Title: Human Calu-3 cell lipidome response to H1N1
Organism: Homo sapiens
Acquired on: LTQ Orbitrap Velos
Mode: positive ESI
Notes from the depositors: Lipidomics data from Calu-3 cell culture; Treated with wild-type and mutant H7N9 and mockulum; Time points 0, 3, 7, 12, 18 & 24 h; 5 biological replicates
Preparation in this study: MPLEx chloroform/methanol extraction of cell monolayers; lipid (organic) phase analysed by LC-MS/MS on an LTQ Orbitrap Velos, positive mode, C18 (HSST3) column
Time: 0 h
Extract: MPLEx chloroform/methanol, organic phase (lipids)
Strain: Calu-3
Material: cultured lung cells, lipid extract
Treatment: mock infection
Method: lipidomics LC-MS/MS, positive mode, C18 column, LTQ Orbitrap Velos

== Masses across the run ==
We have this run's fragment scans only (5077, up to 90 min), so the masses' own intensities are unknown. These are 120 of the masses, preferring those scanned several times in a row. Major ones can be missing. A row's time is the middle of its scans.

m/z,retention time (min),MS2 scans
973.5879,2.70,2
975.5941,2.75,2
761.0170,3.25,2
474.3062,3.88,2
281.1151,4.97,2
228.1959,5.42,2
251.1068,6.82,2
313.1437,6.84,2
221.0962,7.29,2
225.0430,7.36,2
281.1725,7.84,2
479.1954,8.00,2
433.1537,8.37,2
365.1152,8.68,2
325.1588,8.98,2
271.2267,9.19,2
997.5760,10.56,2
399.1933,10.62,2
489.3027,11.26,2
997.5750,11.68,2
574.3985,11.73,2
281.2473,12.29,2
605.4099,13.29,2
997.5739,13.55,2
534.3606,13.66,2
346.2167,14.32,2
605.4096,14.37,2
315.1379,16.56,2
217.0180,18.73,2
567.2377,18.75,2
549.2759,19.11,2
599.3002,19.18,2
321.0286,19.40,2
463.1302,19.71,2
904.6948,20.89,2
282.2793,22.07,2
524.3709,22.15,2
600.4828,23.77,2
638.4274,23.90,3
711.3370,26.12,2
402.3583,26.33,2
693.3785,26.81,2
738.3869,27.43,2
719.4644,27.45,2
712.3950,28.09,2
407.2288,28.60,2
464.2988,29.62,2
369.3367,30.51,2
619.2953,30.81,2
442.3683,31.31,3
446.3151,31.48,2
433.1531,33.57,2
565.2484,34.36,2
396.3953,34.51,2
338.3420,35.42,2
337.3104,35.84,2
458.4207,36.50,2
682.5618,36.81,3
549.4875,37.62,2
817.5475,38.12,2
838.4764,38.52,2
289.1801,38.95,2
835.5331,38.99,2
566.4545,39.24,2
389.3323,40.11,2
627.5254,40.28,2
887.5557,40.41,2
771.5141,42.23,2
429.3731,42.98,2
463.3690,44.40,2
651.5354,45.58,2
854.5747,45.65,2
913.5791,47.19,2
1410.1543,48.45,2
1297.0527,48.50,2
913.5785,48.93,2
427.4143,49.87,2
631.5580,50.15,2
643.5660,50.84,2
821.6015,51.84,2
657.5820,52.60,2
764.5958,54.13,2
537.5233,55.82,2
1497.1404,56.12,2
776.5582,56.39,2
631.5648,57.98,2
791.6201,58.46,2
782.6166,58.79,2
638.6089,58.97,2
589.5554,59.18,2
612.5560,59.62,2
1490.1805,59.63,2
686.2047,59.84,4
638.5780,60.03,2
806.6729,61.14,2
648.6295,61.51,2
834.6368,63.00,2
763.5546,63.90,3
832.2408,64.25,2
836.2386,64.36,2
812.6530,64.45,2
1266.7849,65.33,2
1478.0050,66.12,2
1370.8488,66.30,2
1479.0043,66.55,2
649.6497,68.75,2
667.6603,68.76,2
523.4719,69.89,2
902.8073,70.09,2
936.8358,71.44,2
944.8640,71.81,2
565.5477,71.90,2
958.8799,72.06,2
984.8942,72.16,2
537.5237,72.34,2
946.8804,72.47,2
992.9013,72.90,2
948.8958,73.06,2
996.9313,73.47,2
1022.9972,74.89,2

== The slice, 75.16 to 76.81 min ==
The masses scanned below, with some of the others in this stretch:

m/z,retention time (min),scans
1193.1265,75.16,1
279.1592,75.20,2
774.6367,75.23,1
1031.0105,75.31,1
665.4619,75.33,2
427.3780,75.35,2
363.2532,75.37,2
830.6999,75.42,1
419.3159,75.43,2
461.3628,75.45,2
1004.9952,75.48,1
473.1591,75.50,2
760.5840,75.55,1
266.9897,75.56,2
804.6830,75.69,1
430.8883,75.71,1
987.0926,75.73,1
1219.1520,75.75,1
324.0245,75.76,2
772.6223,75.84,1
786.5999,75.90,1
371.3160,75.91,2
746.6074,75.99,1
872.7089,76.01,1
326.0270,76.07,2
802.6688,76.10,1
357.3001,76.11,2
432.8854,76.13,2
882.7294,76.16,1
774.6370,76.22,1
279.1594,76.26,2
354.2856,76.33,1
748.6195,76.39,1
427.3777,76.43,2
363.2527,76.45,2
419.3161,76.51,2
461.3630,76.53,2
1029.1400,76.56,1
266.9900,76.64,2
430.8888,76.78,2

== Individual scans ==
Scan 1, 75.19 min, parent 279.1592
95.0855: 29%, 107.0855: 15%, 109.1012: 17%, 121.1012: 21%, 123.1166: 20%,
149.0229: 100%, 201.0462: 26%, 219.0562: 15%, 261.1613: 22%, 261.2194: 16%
Ion C16H23O4+, likely [M+H]+ of C16H22O4; structure open. Estimated probability 0.82. Class: Benzene and substituted derivatives.
Chance of each structure for C16H22O4 [M+H]+: Dibutyl phthalate, CCCCOC(=O)c1ccccc1C(=O)OCCCC 0.13; Diisobutyl phthalate, CC(C)COC(=O)c1ccccc1C(=O)OCC(C)C 0.03; other 0.84
Peak assignments: 95.0855 C7H11+; 107.0855 C8H11+; 109.1012 C8H13+; 121.1012 C9H13+; 123.1166 C9H15+; 149.0229 C8H5O3+

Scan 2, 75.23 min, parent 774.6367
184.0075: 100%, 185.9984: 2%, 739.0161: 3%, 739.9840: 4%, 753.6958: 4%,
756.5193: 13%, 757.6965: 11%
Best ion formula, uncertain: C44H89NO7P+. This scan alone may not settle the call.

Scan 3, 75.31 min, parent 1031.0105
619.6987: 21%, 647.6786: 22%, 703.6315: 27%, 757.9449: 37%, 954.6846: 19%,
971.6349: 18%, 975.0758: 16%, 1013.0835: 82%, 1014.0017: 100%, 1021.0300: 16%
Best ion formula, uncertain: C67H132NO5+.

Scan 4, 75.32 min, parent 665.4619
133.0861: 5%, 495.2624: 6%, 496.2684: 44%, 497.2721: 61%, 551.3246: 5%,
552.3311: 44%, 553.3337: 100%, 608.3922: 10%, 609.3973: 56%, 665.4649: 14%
Mass differences fit C4H8 to 609.3973. Fragments with one fitting formula: 133.0861 C6H13O3+. No confident formula. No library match.

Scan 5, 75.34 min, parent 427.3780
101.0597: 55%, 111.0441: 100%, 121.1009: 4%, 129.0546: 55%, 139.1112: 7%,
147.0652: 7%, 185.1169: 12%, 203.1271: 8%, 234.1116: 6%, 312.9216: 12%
Ion C26H51O4+, likely [M+H]+ of C26H50O4; structure open. Estimated probability 0.96. Class: Fatty Acyls.
Chance of each structure for C26H50O4 [M+H]+: bis(8-methylnonyl) hexanedioate, CC(C)CCCCCCCOC(=O)CCCCC(=O)OCCCCCCCC(C)C 0.21; didecyl hexanedioate, CCCCCCCCCCOC(=O)CCCCC(=O)OCCCCCCCCCC 0.08; bis(5-methyl-2-propan-2-ylhexyl) hexanedioate, CC(C)CCC(COC(=O)CCCCC(=O)OCC(CCC(C)C)C(C)C)C(C)C 0.03; other 0.68
Peak assignments: 101.0597 C5H9O2+; 111.0441 C6H7O2+; 121.1009 C9H13+; 129.0546 C6H9O3+; 139.1112 C9H15O+; 147.0652 C6H11O4+; 185.1169 C10H17O3+; 203.1271 C10H19O4+

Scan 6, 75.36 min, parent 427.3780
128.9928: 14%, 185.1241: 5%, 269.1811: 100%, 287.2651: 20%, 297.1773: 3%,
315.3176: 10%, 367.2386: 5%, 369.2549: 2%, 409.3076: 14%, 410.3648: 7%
Composition C26H51O4+; not identified further. This scan alone may not settle the call. Some main peaks are unassigned, so the spectrum may be mixed.

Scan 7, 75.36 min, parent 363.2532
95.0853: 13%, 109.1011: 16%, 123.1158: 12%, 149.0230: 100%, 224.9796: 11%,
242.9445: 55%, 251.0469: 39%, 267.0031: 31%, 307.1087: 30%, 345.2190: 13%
Best ion formula, uncertain: C22H35O4+.

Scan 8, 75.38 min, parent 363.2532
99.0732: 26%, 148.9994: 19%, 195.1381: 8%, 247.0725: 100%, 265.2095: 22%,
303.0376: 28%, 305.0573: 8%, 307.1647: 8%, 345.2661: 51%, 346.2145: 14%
Best ion formula, uncertain: C22H35O4+. This scan alone may not settle the call. Some main peaks are unassigned, so the spectrum may be mixed.

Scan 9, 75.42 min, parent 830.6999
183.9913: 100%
Best ion formula, uncertain: C48H97NO7P+. This scan alone may not settle the call. Estimated probability 0.88.
Peak assignments: 183.9913 C7H5O4P+•

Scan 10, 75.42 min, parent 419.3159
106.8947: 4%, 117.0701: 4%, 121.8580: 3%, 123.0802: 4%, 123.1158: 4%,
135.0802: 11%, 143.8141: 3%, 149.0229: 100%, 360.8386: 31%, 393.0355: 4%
Ion C26H43O4+, likely [M+H]+ of C26H42O4; structure open. Estimated probability 0.88. Class: Benzene and substituted derivatives.
Peak assignments: 117.0701 C9H9+; 123.0802 C8H11O+; 135.0802 C9H11O+; 149.0229 C8H5O3+

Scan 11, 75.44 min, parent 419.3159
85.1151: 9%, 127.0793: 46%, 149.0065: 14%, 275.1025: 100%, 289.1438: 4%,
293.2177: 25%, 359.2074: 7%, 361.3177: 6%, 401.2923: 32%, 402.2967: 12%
Composition C26H43O4+; not identified further. This scan alone may not settle the call. Some main peaks are unassigned, so the spectrum may be mixed.

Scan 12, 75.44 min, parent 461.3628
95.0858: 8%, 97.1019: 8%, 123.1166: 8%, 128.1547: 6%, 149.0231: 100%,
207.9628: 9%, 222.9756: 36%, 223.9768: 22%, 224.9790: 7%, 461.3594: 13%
Ion C29H49O4+, likely [M+H]+ of C29H48O4; structure open. Estimated probability 0.80. Class: Benzene and substituted derivatives. This scan alone may not settle the call.
Chance of each structure for C29H48O4 [M+H]+: 1-O-decyl 2-O-undecyl benzene-1,2-dicarboxylate, CCCCCCCCCCCOC(=O)c1ccccc1C(=O)OCCCCCCCCCC 0.12; 2-henicosoxycarbonylbenzoic acid, CCCCCCCCCCCCCCCCCCCCCOC(=O)c1ccccc1C(=O)O 0.04; 1-O-octyl 2-O-tridecyl benzene-1,2-dicarboxylate, CCCCCCCCCCCCCOC(=O)c1ccccc1C(=O)OCCCCCCCC 0.03; other 0.81
Peak assignments: 95.0858 C7H11+; 97.1019 C7H13+; 123.1166 C9H15+; 149.0231 C8H5O3+; 461.3594 precursor

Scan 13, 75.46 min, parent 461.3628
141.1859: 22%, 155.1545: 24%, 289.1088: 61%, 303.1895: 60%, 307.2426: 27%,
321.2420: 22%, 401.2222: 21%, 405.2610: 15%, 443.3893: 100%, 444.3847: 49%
Composition C29H49O4+; not identified further. This scan alone may not settle the call. Some main peaks are unassigned, so the spectrum may be mixed.

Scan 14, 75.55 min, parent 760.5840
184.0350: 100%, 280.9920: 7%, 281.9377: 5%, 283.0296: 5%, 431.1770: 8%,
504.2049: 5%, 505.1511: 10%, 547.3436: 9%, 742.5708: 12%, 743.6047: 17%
Best ion formula, uncertain: C42H83NO8P+. This scan alone may not settle the call.

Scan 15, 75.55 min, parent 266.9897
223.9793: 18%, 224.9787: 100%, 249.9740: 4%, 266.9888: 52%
Reads as inorganic or metal-containing ion. Estimated probability 0.80.

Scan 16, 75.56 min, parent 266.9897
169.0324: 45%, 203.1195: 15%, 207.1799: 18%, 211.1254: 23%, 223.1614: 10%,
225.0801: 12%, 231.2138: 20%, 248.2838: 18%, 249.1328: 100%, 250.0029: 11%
Reads as inorganic or metal-containing ion. This scan alone may not settle the call. Estimated probability 0.78.

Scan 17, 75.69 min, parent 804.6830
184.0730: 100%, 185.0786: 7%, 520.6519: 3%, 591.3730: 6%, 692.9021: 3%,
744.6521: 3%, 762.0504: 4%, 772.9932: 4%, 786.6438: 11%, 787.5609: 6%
[M+H]+ of PC O-38:0, C46H94NO7P (rule-based lipid annotation). Sum composition; the individual chains are not resolved.
Peak assignments: 184.0730 C5H15NO4P+

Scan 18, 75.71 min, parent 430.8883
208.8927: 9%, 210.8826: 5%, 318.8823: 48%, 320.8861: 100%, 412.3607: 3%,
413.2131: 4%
Reads as inorganic or metal-containing ion. This scan alone may not settle the call. Estimated probability 0.78.

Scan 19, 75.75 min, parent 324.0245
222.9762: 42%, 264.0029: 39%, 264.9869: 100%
Mass differences fit C2H4O2 to 264.0029. Formula candidates: C8H16KNO8P+ 0.68. The first would be C8H16NO8P as [M+K]+. Under C8H16KNO8P+: fragment formulas: 264.9869 C6H11KO7P+, 264.0029 C6H12KNO6P+, 222.9762 C4H9KO6P+. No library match.

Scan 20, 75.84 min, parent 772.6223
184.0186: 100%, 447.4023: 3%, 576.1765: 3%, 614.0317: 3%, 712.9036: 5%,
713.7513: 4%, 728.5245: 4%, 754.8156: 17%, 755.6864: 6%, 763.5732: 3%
Best ion formula, uncertain: C44H87NO7P+. This scan alone may not settle the call.

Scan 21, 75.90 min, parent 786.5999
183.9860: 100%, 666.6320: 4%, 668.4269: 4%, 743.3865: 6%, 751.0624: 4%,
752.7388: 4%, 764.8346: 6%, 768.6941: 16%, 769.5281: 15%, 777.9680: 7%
Best ion formula, uncertain: C44H85NO8P+.

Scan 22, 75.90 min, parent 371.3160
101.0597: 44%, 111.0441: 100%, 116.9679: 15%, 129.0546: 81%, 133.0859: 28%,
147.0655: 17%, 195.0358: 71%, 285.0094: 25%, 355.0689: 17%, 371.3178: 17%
Tentatively Di(2-ethylhexyl) adipate, CCCCC(CC)COC(=O)CCCCC(=O)OCC(CC)CCCC or a related isomer (C22H42O4, [M+H]+). Estimated probability 0.69. Class: Fatty Acyls.
Chance of each structure for C22H42O4 [M+H]+: Di(2-ethylhexyl) adipate, CCCCC(CC)COC(=O)CCCCC(=O)OCC(CC)CCCC 0.38; Dioctyl adipate, CCCCCCCCOC(=O)CCCCC(=O)OCCCCCCCC 0.05; other 0.57
Peak assignments: 101.0597 C5H9O2+; 111.0441 C6H7O2+; 129.0546 C6H9O3+; 147.0655 C6H11O4+; 371.3178 precursor

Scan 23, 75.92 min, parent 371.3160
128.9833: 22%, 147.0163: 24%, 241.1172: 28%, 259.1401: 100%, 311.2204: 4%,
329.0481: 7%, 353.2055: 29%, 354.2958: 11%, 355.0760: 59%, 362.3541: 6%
Composition C22H43O4+; not identified further. This scan alone may not settle the call. Some main peaks are unassigned, so the spectrum may be mixed.

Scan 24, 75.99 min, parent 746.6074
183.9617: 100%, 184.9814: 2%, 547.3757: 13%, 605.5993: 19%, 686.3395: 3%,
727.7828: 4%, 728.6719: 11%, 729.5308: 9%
Best ion formula, uncertain: C42H85NO7P+. This scan alone may not settle the call. Some main peaks are unassigned, so the spectrum may be mixed.

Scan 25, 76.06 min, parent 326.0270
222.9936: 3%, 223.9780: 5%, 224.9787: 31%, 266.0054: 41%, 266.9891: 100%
Reads as inorganic or metal-containing ion. This scan alone may not settle the call. Estimated probability 0.78.

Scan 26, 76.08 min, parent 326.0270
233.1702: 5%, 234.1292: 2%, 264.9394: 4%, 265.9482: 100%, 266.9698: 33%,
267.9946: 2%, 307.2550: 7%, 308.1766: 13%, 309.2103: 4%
Reads as inorganic or metal-containing ion. This scan alone may not settle the call. Estimated probability 0.78.

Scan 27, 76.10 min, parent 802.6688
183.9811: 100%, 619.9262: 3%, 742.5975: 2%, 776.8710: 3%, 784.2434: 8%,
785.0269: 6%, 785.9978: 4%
Best ion formula, uncertain: C46H93NO7P+. This scan alone may not settle the call.

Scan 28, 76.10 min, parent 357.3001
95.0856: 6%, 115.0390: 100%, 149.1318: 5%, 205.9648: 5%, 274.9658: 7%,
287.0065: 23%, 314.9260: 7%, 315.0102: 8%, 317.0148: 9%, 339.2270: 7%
Ion C21H41O4+, likely [M+H]+ of C21H40O4; structure open. Estimated probability 0.75. Class: Fatty Acyls.
Peak assignments: 95.0856 C7H11+; 115.0390 C5H7O3+; 149.1318 C11H17+

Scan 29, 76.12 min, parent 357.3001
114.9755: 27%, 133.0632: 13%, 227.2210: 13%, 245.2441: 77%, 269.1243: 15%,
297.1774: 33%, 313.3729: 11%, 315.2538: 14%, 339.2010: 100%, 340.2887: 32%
Best ion formula, uncertain: C21H41O4+. Some main peaks are unassigned, so the spectrum may be mixed.

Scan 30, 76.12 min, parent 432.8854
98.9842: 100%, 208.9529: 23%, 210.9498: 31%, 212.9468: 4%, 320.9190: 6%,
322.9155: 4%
Reads as inorganic or metal-containing ion. Estimated probability 0.80.

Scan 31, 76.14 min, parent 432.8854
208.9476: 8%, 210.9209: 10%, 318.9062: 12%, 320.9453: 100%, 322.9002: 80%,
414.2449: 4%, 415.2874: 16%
Reads as inorganic or metal-containing ion. This scan alone may not settle the call. Estimated probability 0.78.

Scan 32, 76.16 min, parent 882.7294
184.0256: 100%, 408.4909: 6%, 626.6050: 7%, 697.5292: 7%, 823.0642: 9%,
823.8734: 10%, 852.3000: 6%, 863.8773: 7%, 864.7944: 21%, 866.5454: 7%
Best ion formula, uncertain: C52H101NO7P+. This scan alone may not settle the call.

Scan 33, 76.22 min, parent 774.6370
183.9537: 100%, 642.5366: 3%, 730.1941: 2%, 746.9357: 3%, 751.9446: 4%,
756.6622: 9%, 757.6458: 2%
Best ion formula, uncertain: C44H89NO7P+. This scan alone may not settle the call.

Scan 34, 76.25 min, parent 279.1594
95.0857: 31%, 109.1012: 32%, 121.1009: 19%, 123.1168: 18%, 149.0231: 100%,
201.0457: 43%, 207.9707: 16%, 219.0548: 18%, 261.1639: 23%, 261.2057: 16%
Ion C16H23O4+, likely [M+H]+ of C16H22O4; structure open. Estimated probability 0.94. Class: Benzene and substituted derivatives.
Peak assignments: 95.0857 C7H11+; 109.1012 C8H13+; 121.1009 C9H13+; 123.1168 C9H15+; 149.0231 C8H5O3+

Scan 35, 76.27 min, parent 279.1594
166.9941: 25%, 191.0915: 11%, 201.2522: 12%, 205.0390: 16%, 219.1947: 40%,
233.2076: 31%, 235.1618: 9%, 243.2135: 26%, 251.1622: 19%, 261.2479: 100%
Composition C16H23O4+; not identified further. This scan alone may not settle the call. Some main peaks are unassigned, so the spectrum may be mixed.

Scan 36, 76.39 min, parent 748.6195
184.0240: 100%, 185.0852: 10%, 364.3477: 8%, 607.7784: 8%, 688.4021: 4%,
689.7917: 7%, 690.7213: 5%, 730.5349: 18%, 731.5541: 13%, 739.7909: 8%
Best ion formula, uncertain: C42H87NO7P+. This scan alone may not settle the call.

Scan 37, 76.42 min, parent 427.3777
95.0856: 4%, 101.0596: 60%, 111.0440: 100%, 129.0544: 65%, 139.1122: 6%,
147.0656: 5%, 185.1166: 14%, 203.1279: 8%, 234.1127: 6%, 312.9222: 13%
Ion C26H51O4+, likely [M+H]+ of C26H50O4; structure open. Estimated probability 0.97. Class: Fatty Acyls.
Chance of each structure for C26H50O4 [M+H]+: bis(8-methylnonyl) hexanedioate, CC(C)CCCCCCCOC(=O)CCCCC(=O)OCCCCCCCC(C)C 0.21; didecyl hexanedioate, CCCCCCCCCCOC(=O)CCCCC(=O)OCCCCCCCCCC 0.08; bis(5-methyl-2-propan-2-ylhexyl) hexanedioate, CC(C)CCC(COC(=O)CCCCC(=O)OCC(CCC(C)C)C(C)C)C(C)C 0.03; other 0.68
Peak assignments: 95.0856 C7H11+; 101.0596 C5H9O2+; 111.0440 C6H7O2+; 129.0544 C6H9O3+; 139.1122 C9H15O+; 147.0656 C6H11O4+; 185.1166 C10H17O3+; 203.1279 C10H19O4+

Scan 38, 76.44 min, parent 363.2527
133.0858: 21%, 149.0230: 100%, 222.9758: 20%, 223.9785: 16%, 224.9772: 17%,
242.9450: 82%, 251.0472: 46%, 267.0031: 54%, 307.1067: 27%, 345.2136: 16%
Tentatively Diheptyl phthalate, CCCCCCCOC(=O)c1ccccc1C(=O)OCCCCCCC or a related isomer (C22H34O4, [M+H]+).

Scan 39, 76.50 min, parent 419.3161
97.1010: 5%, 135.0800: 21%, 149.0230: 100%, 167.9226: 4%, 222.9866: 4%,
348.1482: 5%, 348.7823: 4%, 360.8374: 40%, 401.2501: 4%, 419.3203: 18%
Ion C26H43O4+, likely [M+H]+ of C26H42O4; structure open. Estimated probability 0.84.
Peak assignments: 97.1010 C7H13+; 135.0800 C9H11O+; 149.0230 C8H5O3+; 419.3203 precursor

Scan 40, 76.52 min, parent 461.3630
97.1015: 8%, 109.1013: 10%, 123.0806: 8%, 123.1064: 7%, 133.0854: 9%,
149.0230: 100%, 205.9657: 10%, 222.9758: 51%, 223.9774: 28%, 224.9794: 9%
Fragments with one fitting formula: 123.0806 C8H11O+, 109.1013 C8H13+, 97.1015 C7H13+. No confident formula. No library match.

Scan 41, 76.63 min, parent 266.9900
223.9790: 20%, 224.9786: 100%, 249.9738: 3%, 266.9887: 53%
Reads as inorganic or metal-containing ion. Estimated probability 0.80.

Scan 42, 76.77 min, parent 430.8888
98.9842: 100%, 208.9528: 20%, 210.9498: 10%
Reads as inorganic or metal-containing ion. Estimated probability 0.80.

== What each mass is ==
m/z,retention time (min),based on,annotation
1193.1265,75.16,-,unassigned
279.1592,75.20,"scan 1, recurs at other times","probably C16H22O4 [M+H]+ (perhaps background, or a peak's tail)"
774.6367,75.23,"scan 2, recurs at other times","tentatively C44H89NO7P+ (perhaps background, or a peak's tail)"
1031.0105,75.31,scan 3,tentatively C67H132NO5+
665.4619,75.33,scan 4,unassigned
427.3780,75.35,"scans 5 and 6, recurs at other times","probably C26H50O4 [M+H]+ (perhaps background, or a peak's tail)"
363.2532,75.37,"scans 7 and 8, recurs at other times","tentatively C22H35O4+ (perhaps background, or a peak's tail)"
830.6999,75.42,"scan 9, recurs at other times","tentatively C48H97NO7P+ (perhaps background, or a peak's tail)"
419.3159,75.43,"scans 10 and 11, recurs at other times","probably C26H42O4 [M+H]+ (perhaps background, or a peak's tail)"
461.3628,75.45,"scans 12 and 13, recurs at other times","probably C29H48O4 [M+H]+ (perhaps background, or a peak's tail)"
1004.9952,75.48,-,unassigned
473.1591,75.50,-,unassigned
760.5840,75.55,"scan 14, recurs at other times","tentatively C42H83NO8P+ (perhaps background, or a peak's tail)"
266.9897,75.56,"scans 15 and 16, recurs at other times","probably an inorganic or metal-containing ion (perhaps background, or a peak's tail)"
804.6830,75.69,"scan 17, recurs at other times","PC O-38:0, C46H94NO7P [M+H]+ (perhaps background, or a peak's tail)"
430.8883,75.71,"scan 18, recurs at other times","probably an inorganic or metal-containing ion (perhaps background, or a peak's tail)"
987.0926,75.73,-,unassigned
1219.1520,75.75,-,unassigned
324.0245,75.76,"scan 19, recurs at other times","unassigned (perhaps background, or a peak's tail)"
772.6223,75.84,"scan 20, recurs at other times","tentatively C44H87NO7P+ (perhaps background, or a peak's tail)"
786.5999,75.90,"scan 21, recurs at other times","tentatively C44H85NO8P+ (perhaps background, or a peak's tail)"
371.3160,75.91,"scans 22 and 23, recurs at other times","tentatively Di(2-ethylhexyl) adipate or an isomer, C22H42O4 [M+H]+, usually a lab contaminant (perhaps background, or a peak's tail)"
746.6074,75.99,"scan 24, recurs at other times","tentatively C42H85NO7P+ (the spectrum may be mixed) (perhaps background, or a peak's tail)"
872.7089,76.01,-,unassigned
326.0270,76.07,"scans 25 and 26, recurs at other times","probably an inorganic or metal-containing ion (perhaps background, or a peak's tail)"
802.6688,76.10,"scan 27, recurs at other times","tentatively C46H93NO7P+ (perhaps background, or a peak's tail)"
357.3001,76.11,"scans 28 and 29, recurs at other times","probably C21H40O4 [M+H]+ (perhaps background, or a peak's tail)"
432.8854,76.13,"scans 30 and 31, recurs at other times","probably an inorganic or metal-containing ion (perhaps background, or a peak's tail)"
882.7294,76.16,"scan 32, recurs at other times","tentatively C52H101NO7P+ (perhaps background, or a peak's tail)"
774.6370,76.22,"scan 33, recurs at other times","tentatively C44H89NO7P+ (perhaps background, or a peak's tail)"
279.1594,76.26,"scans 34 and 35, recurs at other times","probably C16H22O4 [M+H]+ (perhaps background, or a peak's tail)"
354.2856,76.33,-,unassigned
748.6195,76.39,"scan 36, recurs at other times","tentatively C42H87NO7P+ (perhaps background, or a peak's tail)"
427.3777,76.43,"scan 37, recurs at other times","probably C26H50O4 [M+H]+ (perhaps background, or a peak's tail)"
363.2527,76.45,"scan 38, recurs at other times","tentatively Diheptyl phthalate or an isomer, C22H34O4 [M+H]+, usually a lab contaminant (perhaps background, or a peak's tail)"
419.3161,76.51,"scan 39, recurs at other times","probably C26H42O4 [M+H]+ (perhaps background, or a peak's tail)"
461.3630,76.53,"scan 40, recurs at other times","unassigned (perhaps background, or a peak's tail)"
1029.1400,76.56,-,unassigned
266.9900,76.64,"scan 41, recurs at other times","probably an inorganic or metal-containing ion (perhaps background, or a peak's tail)"
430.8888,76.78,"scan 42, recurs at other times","probably an inorganic or metal-containing ion (perhaps background, or a peak's tail)"